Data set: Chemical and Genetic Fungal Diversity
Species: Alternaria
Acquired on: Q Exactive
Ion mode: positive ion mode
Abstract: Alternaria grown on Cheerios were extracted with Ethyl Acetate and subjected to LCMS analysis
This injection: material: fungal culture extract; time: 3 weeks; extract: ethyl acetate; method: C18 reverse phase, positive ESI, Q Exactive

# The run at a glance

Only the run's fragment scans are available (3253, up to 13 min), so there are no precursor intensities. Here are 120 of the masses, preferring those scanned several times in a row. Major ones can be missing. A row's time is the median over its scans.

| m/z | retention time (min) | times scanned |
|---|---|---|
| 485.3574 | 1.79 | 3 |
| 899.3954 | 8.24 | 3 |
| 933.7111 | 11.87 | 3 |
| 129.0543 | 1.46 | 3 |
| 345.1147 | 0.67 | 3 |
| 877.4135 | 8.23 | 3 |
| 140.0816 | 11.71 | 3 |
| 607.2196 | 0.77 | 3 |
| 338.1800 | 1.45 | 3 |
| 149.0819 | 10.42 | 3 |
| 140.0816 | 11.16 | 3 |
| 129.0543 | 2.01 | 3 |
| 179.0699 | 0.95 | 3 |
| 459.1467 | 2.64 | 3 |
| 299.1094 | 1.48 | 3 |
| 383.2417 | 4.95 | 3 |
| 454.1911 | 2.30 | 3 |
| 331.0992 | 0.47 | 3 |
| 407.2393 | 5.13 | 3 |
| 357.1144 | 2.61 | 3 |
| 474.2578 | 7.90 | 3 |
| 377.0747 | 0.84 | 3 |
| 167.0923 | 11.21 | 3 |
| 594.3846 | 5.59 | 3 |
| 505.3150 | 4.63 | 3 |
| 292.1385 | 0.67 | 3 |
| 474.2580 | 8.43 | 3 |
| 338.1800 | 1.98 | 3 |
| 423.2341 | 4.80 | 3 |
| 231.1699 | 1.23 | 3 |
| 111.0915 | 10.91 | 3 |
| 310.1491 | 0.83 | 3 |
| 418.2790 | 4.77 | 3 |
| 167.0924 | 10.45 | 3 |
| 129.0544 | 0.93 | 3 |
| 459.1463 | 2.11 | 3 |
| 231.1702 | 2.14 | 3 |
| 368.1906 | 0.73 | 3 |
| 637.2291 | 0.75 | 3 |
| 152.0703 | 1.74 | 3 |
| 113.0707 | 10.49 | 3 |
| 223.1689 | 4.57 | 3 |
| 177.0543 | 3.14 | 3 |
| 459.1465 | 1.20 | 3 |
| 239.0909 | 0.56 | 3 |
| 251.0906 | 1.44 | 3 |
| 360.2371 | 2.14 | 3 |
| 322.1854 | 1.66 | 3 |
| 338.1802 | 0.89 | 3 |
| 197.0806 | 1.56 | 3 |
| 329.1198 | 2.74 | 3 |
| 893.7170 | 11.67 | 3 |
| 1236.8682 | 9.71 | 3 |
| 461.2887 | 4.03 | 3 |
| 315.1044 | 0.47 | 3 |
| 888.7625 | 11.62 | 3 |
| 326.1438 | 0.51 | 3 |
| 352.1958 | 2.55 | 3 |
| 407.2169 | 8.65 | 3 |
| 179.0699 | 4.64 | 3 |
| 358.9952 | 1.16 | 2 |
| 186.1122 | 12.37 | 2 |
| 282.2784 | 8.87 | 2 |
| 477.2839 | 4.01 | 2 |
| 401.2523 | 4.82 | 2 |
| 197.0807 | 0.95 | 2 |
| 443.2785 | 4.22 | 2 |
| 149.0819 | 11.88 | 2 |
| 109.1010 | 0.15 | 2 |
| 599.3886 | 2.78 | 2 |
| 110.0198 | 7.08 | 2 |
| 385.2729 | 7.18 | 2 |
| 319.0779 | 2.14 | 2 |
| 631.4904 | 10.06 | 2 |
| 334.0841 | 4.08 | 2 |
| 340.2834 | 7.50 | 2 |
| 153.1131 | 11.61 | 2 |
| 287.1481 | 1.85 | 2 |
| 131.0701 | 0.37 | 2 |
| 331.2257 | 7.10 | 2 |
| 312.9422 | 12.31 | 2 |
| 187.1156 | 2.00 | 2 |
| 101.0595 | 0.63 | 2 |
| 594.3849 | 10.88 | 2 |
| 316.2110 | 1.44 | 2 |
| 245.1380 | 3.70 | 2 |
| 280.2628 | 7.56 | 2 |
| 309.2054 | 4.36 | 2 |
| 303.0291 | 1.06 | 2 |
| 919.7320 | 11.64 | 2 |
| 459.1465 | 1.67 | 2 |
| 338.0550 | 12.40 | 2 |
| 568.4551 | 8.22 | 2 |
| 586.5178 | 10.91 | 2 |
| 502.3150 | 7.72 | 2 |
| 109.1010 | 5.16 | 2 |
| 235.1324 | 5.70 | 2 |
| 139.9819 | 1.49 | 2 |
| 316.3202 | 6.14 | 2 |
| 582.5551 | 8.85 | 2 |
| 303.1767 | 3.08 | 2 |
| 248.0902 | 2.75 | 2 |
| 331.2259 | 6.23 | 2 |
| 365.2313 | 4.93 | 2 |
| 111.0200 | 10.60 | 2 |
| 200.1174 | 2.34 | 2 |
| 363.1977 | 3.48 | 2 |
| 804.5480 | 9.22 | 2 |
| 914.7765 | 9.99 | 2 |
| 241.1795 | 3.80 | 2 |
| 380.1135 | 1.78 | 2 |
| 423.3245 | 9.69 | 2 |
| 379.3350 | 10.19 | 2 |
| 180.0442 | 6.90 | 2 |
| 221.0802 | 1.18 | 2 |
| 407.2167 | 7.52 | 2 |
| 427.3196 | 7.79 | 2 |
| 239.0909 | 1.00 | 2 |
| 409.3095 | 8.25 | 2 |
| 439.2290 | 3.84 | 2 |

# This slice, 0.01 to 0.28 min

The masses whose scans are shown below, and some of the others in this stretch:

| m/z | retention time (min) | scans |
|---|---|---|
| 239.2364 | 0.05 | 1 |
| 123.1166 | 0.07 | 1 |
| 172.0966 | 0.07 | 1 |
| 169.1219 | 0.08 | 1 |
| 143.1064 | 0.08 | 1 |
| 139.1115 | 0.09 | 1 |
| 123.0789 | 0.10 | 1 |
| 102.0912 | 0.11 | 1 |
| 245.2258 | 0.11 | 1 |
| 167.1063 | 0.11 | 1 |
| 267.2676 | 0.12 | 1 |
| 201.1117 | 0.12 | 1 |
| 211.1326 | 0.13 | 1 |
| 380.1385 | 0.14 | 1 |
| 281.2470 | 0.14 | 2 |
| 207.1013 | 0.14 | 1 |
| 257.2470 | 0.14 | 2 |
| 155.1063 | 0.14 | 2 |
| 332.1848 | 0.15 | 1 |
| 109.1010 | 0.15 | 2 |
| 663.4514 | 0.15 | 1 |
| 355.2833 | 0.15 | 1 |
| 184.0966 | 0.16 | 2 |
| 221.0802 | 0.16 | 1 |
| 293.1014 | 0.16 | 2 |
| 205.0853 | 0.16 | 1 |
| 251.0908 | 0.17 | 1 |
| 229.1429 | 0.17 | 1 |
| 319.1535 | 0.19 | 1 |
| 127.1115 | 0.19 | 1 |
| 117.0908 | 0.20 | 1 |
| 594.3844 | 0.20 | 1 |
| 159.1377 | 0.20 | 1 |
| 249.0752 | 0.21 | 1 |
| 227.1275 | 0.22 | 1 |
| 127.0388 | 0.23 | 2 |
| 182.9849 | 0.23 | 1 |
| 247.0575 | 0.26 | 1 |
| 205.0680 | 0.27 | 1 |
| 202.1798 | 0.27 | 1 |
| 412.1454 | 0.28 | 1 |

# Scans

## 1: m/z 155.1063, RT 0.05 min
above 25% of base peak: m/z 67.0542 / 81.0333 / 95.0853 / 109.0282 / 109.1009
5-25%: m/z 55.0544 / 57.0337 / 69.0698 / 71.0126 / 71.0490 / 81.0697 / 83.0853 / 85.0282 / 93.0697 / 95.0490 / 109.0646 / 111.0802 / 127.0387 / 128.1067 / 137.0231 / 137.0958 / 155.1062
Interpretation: Ion C9H15O2+, likely [M+H]+ of C9H14O2; structure open. Estimated probability 0.76.
Peak assignments:
155.1062 C9H15O2+ (precursor)
137.0958 C9H13O+ (H2O lost)
111.0802 C7H11O+ (C2H4O lost)
109.1009 C8H13+ (CH2O2 lost)
109.0646 C7H9O+ (C2H6O lost)
95.0853 C7H11+ (C2H4O2 lost)
95.0490 C6H7O+ (C3H8O lost)
93.0697 C7H9+ (C2H6O2 lost)
85.0282 C4H5O2+ (C5H10 lost)
83.0853 C6H11+ (C3H4O2 lost)
81.0697 C6H9+ (C3H6O2 lost)
81.0333 C5H5O+ (C4H10O lost)
71.0490 C4H7O+ (C5H8O lost)
71.0126 C3H3O2+ (C6H12 lost)
69.0698 C5H9+ (C4H6O2 lost)
67.0542 C5H7+ (C4H8O2 lost)
57.0337 C3H5O+ (C6H10O lost)
55.0544 C4H7+

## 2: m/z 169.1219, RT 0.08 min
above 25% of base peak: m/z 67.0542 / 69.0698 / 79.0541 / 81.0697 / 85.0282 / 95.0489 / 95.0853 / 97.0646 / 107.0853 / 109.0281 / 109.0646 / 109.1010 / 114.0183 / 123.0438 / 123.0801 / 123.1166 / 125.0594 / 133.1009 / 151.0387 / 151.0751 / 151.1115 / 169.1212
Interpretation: Neutral losses: H2O to 151.1115, 2 H2O to 133.1009, C2H6O to 123.0801, C2H4O2 to 109.1010. By mass alone: 151.1115 C10H15O+, 125.0594 C7H9O2+, 123.1166 C9H15+, 123.0801 C8H11O+, 109.1010 C8H13+, 109.0646 C7H9O+, 107.0853 C8H11+, 97.0646 C6H9O+, 95.0853 C7H11+, 95.0489 C6H7O+, 85.0282 C4H5O2+, 81.0697 C6H9+, 79.0541 C6H7+, 69.0698 C5H9+, 67.0542 C5H7+.

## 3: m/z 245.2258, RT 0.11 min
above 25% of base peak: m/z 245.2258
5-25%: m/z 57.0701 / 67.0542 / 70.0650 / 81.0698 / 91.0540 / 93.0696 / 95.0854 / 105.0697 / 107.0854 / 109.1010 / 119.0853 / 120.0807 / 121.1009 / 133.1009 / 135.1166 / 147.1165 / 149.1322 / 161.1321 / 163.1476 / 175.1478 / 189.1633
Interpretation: Neutral losses: C4H8 to 189.1633. By mass alone: 163.1476 C12H19+, 161.1321 C12H17+, 149.1322 C11H17+, 147.1165 C11H15+, 135.1166 C10H15+, 133.1009 C10H13+, 119.0853 C9H11+, 109.1010 C8H13+, 107.0854 C8H11+, 105.0697 C8H9+, 95.0854 C7H11+, 93.0696 C7H9+, 91.0540 C7H7+, 81.0698 C6H9+, 67.0542 C5H7+, 57.0701 C4H9+. Possible markers: 91.0540 (benzyl or tropylium).

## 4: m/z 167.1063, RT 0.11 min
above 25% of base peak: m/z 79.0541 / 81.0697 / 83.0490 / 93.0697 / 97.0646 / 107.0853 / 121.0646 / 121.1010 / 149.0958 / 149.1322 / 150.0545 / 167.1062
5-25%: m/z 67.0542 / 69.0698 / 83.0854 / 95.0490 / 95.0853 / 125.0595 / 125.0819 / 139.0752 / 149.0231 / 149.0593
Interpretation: Neutral losses: H2O to 149.0958, C3H6 to 125.0595, C2H6O to 121.0646, C2H4O2 to 107.0853. By mass alone: 149.0958 C10H13O+, 139.0752 C8H11O2+, 125.0595 C7H9O2+, 121.0646 C8H9O+, 107.0853 C8H11+, 97.0646 C6H9O+, 95.0853 C7H11+, 95.0490 C6H7O+, 93.0697 C7H9+, 83.0854 C6H11+, 83.0490 C5H7O+, 81.0697 C6H9+, 79.0541 C6H7+, 69.0698 C5H9+, 67.0542 C5H7+.

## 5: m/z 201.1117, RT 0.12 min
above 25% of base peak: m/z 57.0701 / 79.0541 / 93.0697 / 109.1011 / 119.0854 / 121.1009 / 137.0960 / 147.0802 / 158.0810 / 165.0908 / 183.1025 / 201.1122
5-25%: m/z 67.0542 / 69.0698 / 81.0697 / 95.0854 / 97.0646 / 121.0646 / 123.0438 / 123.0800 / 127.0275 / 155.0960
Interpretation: Ion C10H17O4+, likely [M+H]+ of C10H16O4; structure open. Estimated probability 0.89.
Peak assignments:
201.1122 C10H17O4+ (precursor)
165.0908 C10H13O2+ (2 H2O lost)
147.0802 C10H11O+ (3 H2O lost)
137.0960 C9H13O+ (CH2O2 + H2O lost)
123.0800 C8H11O+ (C2H6O3 lost)
123.0438 C7H7O2+
121.0646 C8H9O+
119.0854 C9H11+
109.1011 C8H13+ (C2H4O4 lost)
97.0646 C6H9O+
95.0854 C7H11+
93.0697 C7H9+
81.0697 C6H9+
79.0541 C6H7+
69.0698 C5H9+
67.0542 C5H7+
57.0701 C4H9+

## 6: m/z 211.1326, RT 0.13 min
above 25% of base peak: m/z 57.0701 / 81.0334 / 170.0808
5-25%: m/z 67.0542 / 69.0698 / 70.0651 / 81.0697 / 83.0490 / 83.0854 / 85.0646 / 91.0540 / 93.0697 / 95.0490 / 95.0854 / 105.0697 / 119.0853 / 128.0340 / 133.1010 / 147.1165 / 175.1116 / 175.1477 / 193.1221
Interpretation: Neutral losses: H2O to 193.1221, CH2O2 + H2O to 147.1165. By mass alone: 147.1165 C11H15+, 133.1010 C10H13+, 119.0853 C9H11+, 105.0697 C8H9+, 95.0854 C7H11+, 95.0490 C6H7O+, 93.0697 C7H9+, 91.0540 C7H7+, 85.0646 C5H9O+, 83.0854 C6H11+, 83.0490 C5H7O+, 81.0697 C6H9+, 81.0334 C5H5O+, 69.0698 C5H9+, 67.0542 C5H7+, 57.0701 C4H9+.

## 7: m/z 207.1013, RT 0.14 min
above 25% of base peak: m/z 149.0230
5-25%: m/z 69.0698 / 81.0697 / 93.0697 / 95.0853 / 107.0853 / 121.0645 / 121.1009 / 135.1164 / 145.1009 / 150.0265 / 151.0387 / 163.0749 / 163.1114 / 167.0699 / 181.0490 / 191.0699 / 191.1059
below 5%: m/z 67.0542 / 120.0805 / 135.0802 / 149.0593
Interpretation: Ion C12H15O3+, likely [M+H]+ of C12H14O3; structure open. Estimated probability 0.75.
Peak assignments:
191.0699 C11H11O3+ (CH4 lost)
167.0699 C9H11O3+ (C3H4 lost)
163.1114 C11H15O+ (CO2 lost)
163.0749 C10H11O2+ (C2H4O lost)
151.0387 C8H7O3+ (C4H8 lost)
149.0593 C9H9O2+ (C3H6O lost)
149.0230 C8H5O3+ (C4H10 lost)
145.1009 C11H13+ (CH2O3 lost)
135.1164 C10H15+ (C2O3 lost)
135.0802 C9H11O+ (C3H4O2 lost)
121.0645 C8H9O+ (C4H6O2 lost)
107.0853 C8H11+
95.0853 C7H11+
93.0697 C7H9+
81.0697 C6H9+
69.0698 C5H9+
67.0542 C5H7+

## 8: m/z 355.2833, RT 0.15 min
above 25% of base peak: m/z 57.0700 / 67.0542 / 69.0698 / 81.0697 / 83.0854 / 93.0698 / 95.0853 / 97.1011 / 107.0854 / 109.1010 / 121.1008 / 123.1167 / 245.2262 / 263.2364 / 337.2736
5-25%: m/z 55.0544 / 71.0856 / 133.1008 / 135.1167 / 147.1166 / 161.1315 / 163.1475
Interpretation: Ion C21H39O4+, likely [M+H]+ of C21H38O4; structure open. Estimated probability 0.97.
Peak assignments:
337.2736 C21H37O3+ (H2O lost)
263.2364 C18H31O+ (C3H8O3 lost)
245.2262 C18H29+
163.1475 C12H19+
161.1315 C12H17+
147.1166 C11H15+
135.1167 C10H15+
133.1008 C10H13+
123.1167 C9H15+
109.1010 C8H13+
107.0854 C8H11+
97.1011 C7H13+
95.0853 C7H11+
93.0698 C7H9+
83.0854 C6H11+
81.0697 C6H9+
71.0856 C5H11+
69.0698 C5H9+
67.0542 C5H7+
57.0700 C4H9+
55.0544 C4H7+

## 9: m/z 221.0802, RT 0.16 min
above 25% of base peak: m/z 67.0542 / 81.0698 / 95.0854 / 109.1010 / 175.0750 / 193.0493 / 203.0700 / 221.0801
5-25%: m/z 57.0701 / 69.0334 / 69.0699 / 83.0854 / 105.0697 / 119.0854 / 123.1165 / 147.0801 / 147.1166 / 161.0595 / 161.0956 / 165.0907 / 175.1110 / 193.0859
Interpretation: Composition C12H13O4+; not identified further. May be an in-source fragment. Estimated probability 0.99.
Peak assignments:
221.0801 C12H13O4+ (precursor)
203.0700 C12H11O3+ (H2O lost)
193.0859 C11H13O3+ (CO lost)
193.0493 C10H9O4+ (C2H4 lost)
175.0750 C11H11O2+ (CH2O2 lost)
165.0907 C10H13O2+ (C2O2 lost)
161.0595 C10H9O2+ (C2H4O2 lost)
147.0801 C10H11O+ (C2H2O3 lost)
119.0854 C9H11+
105.0697 C8H9+
81.0698 C6H9+
69.0699 C5H9+
69.0334 C4H5O+
67.0542 C5H7+
57.0701 C4H9+

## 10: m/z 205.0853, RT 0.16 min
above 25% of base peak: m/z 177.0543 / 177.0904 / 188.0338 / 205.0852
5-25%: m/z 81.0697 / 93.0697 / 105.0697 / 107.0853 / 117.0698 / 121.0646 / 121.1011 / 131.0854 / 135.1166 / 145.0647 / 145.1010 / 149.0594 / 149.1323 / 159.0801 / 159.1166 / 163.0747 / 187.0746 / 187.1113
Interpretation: Composition C12H13O3+; not identified further. Estimated probability 1.00.
Peak assignments:
205.0852 C12H13O3+ (precursor)
187.0746 C12H11O2+ (H2O lost)
177.0904 C11H13O2+ (CO lost)
177.0543 C10H9O3+ (C2H4 lost)
163.0747 C10H11O2+ (C2H2O lost)
159.0801 C11H11O+ (CH2O2 lost)
149.0594 C9H9O2+ (C3H4O lost)
145.0647 C10H9O+ (C2H4O2 lost)
131.0854 C10H11+ (C2H2O3 lost)
121.0646 C8H9O+ (C4H4O2 lost)
117.0698 C9H9+ (C3H4O3 lost)
107.0853 C8H11+ (C4H2O3 lost)
105.0697 C8H9+
93.0697 C7H9+
81.0697 C6H9+

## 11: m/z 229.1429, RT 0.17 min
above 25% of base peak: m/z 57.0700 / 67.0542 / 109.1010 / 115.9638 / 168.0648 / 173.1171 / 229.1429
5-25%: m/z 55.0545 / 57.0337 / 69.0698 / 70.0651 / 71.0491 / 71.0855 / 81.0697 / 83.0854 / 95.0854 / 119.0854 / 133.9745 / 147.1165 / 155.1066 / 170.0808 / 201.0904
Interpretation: Neutral losses: C6H10O4 to 83.0854. By mass alone: 173.1171 C9H17O3+, 170.0808 C8H12NO3+, 155.1066 C9H15O2+, 109.1010 C8H13+, 95.0854 C7H11+, 83.0854 C6H11+, 81.0697 C6H9+, 71.0855 C5H11+, 71.0491 C4H7O+, 70.0651 C4H8N+, 69.0698 C5H9+, 67.0542 C5H7+, 57.0700 C4H9+, 57.0337 C3H5O+, 55.0545 C4H7+.

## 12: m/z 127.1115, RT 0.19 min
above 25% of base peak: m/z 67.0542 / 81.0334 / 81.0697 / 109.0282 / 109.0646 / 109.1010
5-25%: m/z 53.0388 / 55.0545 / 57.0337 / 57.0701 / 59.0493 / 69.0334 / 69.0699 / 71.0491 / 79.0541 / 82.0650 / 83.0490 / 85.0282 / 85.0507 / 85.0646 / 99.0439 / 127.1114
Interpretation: Ion C8H15O+, likely [M+H]+ of C8H14O; structure open. Estimated probability 0.98.
Peak assignments:
127.1114 C8H15O+ (precursor)
109.1010 C8H13+ (H2O lost)
85.0646 C5H9O+ (C3H6 lost)
83.0490 C5H7O+ (C3H8 lost)
81.0697 C6H9+ (C2H6O lost)
79.0541 C6H7+
71.0491 C4H7O+ (C4H8 lost)
69.0699 C5H9+ (C3H6O lost)
69.0334 C4H5O+ (C4H10 lost)
67.0542 C5H7+ (C3H8O lost)
59.0493 C3H7O+ (C5H8 lost)
57.0701 C4H9+ (C4H6O lost)
57.0337 C3H5O+ (C5H10 lost)
55.0545 C4H7+ (C4H8O lost)
53.0388 C4H5+ (C4H10O lost)

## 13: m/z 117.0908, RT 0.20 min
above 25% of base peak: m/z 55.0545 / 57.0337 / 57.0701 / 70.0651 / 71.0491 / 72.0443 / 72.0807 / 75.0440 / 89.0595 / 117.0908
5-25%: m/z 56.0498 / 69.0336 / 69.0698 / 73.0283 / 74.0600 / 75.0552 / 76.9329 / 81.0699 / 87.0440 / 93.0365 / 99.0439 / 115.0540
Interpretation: Neutral losses: C2H4 to 89.0595, C3H6 to 75.0440, C2H6O to 71.0491, C2H4O2 to 57.0701. By mass alone: 89.0595 C4H9O2+, 87.0440 C4H7O2+, 75.0552 C2H7N2O+, 75.0440 C3H7O2+, 74.0600 C3H8NO+, 73.0283 C3H5O2+, 72.0807 C4H10N+, 72.0443 C3H6NO+, 71.0491 C4H7O+, 70.0651 C4H8N+, 69.0698 C5H9+, 57.0701 C4H9+, 57.0337 C3H5O+, 56.0498 C3H6N+, 55.0545 C4H7+. Possible markers: 89.0595 (polyethylene glycol unit), 70.0651 (proline immonium).

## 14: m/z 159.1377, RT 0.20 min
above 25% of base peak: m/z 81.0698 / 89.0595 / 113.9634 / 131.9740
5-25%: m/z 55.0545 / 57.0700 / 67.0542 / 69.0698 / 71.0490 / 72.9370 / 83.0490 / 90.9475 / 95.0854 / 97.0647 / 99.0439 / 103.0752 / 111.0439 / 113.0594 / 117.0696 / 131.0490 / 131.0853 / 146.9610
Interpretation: Ion C9H19O2+, likely [M+H]+ of C9H18O2; structure open. Much of the strong signal is not assigned to this ion.

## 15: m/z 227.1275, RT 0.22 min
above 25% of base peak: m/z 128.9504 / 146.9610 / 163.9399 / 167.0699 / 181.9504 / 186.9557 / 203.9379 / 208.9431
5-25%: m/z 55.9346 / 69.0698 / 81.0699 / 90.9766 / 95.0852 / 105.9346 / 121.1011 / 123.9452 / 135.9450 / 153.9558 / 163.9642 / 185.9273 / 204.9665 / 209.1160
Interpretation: Composition C12H19O4+; not identified further. This scan alone may not settle the call. Much of the strong signal is not assigned to this ion.

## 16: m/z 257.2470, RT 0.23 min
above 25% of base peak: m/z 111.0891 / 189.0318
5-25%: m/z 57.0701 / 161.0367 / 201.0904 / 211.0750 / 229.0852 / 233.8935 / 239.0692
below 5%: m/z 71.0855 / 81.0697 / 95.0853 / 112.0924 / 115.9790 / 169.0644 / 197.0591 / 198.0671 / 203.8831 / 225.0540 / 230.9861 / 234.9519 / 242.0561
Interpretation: Best ion formula, uncertain: C16H33O2+. Much of the strong signal is not assigned to this ion.

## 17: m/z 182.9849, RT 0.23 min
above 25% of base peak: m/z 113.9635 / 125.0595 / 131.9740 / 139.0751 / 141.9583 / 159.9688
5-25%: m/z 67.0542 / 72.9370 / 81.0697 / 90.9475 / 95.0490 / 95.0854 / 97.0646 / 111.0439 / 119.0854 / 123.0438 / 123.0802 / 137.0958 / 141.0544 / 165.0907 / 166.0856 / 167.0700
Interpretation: Likely iron adduct ion: FeC5H7N2O2+. Estimated probability 0.94.

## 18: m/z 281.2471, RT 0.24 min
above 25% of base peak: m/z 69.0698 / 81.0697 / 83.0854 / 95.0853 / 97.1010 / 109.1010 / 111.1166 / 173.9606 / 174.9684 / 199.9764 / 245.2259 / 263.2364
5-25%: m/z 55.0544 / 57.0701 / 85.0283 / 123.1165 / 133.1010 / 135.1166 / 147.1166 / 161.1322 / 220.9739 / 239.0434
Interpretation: Composition C18H33O2+; not identified further. Estimated probability 1.00.
Peak assignments:
263.2364 C18H31O+ (H2O lost)
245.2259 C18H29+ (2 H2O lost)
147.1166 C11H15+
135.1166 C10H15+
133.1010 C10H13+
123.1165 C9H15+
111.1166 C8H15+
109.1010 C8H13+
97.1010 C7H13+
95.0853 C7H11+
85.0283 C4H5O2+
83.0854 C6H11+
81.0697 C6H9+
69.0698 C5H9+
57.0701 C4H9+
55.0544 C4H7+

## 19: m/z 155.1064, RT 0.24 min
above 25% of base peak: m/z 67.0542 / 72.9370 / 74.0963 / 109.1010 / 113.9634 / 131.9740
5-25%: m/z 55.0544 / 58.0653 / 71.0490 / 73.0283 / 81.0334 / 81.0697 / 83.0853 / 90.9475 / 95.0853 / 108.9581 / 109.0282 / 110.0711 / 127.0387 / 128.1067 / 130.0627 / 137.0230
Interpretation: Best ion formula, uncertain: C9H15O2+. This scan alone may not settle the call. Much of the strong signal is not assigned to this ion.

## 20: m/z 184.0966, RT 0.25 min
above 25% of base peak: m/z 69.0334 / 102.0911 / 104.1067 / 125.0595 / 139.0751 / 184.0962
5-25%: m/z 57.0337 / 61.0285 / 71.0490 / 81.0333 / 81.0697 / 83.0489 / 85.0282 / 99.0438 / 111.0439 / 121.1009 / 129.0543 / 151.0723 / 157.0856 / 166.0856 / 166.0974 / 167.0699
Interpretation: Composition C9H14NO3+; not identified further. Estimated probability 0.99.
Peak assignments:
184.0962 C9H14NO3+ (precursor)
167.0699 C9H11O3+ (NH3 lost)
166.0856 C9H12NO2+ (H2O lost)
157.0856 C8H13O3+ (HCN lost)
139.0751 C8H11O2+ (CH3NO lost)
129.0543 C6H9O3+ (C3H5N lost)
125.0595 C7H9O2+ (C2H5NO lost)
111.0439 C6H7O2+ (C3H7NO lost)
102.0911 C5H12NO+ (C4H2O2 lost)
99.0438 C5H7O2+ (C4H7NO lost)
85.0282 C4H5O2+ (C5H9NO lost)
83.0489 C5H7O+
81.0697 C6H9+
81.0333 C5H5O+
71.0490 C4H7O+
69.0334 C4H5O+
61.0285 C2H5O2+
57.0337 C3H5O+

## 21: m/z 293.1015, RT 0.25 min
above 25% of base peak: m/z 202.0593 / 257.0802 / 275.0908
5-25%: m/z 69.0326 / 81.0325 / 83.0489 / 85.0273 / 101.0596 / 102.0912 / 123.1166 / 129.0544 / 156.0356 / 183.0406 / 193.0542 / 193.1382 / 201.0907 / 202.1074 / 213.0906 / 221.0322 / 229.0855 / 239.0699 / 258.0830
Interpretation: Likely Altenuene, COc1cc(O)c2c(c1)C1=CC(O)C(O)CC1(C)OC2=O or a close isomer (C15H16O6, [M+H]+). Estimated probability 0.74.
Peak assignments:
275.0908 C15H15O5+ (H2O lost)
257.0802 C15H13O4+ (2 H2O lost)
239.0699 C15H11O3+ (3 H2O lost)
229.0855 C14H13O3+ (CH2O2 + H2O lost)
213.0906 C14H13O2+ (CH4O4 lost)
201.0907 C13H13O2+ (C2H4O4 lost)
129.0544 C6H9O3+
101.0596 C5H9O2+
85.0273 C4H5O2+
83.0489 C5H7O+
81.0325 C5H5O+
69.0326 C4H5O+
Structure candidates for C15H16O6 [M+H]+, most likely first:
Altenuene, COc1cc(O)c2c(c1)C1=CC(O)C(O)CC1(C)OC2=O, p=0.47
COc1cc(O)c2c(c1)C1=C(C)CC(O)C(O)C1OC2=O, p=0.03
not listed, p=0.50

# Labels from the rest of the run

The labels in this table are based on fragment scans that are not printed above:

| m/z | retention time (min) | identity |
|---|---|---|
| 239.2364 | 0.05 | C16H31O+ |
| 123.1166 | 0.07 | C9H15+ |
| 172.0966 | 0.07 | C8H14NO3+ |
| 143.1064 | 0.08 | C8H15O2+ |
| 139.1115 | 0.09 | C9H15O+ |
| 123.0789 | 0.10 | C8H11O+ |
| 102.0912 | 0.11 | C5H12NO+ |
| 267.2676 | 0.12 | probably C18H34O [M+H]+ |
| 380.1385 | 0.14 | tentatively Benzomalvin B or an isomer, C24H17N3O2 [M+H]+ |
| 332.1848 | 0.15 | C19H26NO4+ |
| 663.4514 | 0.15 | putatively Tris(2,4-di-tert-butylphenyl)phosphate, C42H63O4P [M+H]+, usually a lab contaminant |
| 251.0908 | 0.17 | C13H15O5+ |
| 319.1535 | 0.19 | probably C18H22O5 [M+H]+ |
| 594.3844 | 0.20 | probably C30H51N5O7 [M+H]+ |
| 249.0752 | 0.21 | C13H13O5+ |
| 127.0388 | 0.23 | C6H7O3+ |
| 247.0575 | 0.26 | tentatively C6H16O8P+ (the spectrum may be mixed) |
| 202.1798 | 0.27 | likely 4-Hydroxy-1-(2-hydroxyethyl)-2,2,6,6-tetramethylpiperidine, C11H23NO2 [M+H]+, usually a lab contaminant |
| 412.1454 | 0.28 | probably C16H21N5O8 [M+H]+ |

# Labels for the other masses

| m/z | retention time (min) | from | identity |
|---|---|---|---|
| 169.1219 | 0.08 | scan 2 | unknown |
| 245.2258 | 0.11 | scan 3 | unknown |
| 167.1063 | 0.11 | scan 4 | unknown |
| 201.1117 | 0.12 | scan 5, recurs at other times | probably C10H16O4 [M+H]+ (perhaps background, or a peak's tail) |
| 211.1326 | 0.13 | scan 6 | unknown |
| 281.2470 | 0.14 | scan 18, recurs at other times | C18H33O2+ (perhaps background, or a peak's tail) |
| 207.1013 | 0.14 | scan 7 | probably C12H14O3 [M+H]+ |
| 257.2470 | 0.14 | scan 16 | tentatively C16H33O2+ (the spectrum may be mixed) |
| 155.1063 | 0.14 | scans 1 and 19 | probably C9H14O2 [M+H]+ |
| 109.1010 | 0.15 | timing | probably [M+H-H2O]+ of the molecule that gives 127.1115 (C8H14O) |
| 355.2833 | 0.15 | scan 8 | probably C21H38O4 [M+H]+ |
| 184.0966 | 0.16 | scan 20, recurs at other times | C9H14NO3+ (perhaps background, or a peak's tail) |
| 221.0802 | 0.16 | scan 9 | C12H13O4+ |
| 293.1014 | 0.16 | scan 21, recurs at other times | likely Altenuene or an isomer, C15H16O6 [M+H]+ (perhaps background, or a peak's tail) |
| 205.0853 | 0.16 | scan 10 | C12H13O3+ |
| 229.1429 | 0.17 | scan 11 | unknown |
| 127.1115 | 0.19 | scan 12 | probably C8H14O [M+H]+ |
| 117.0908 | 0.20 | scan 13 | unknown |
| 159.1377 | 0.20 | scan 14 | probably C9H18O2 [M+H]+ (the spectrum may be mixed) |
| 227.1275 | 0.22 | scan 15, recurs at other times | probably C12H19O4+ (the spectrum may be mixed) (perhaps background, or a peak's tail) |
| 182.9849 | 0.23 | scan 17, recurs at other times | probably an iron adduct ion (perhaps background, or a peak's tail) |
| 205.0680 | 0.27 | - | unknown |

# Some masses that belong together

- At 0.19 min, 2 masses probably come from one molecule, C8H14O: 127.1115 [M+H]+ and 109.1010 [M+H-H2O]+.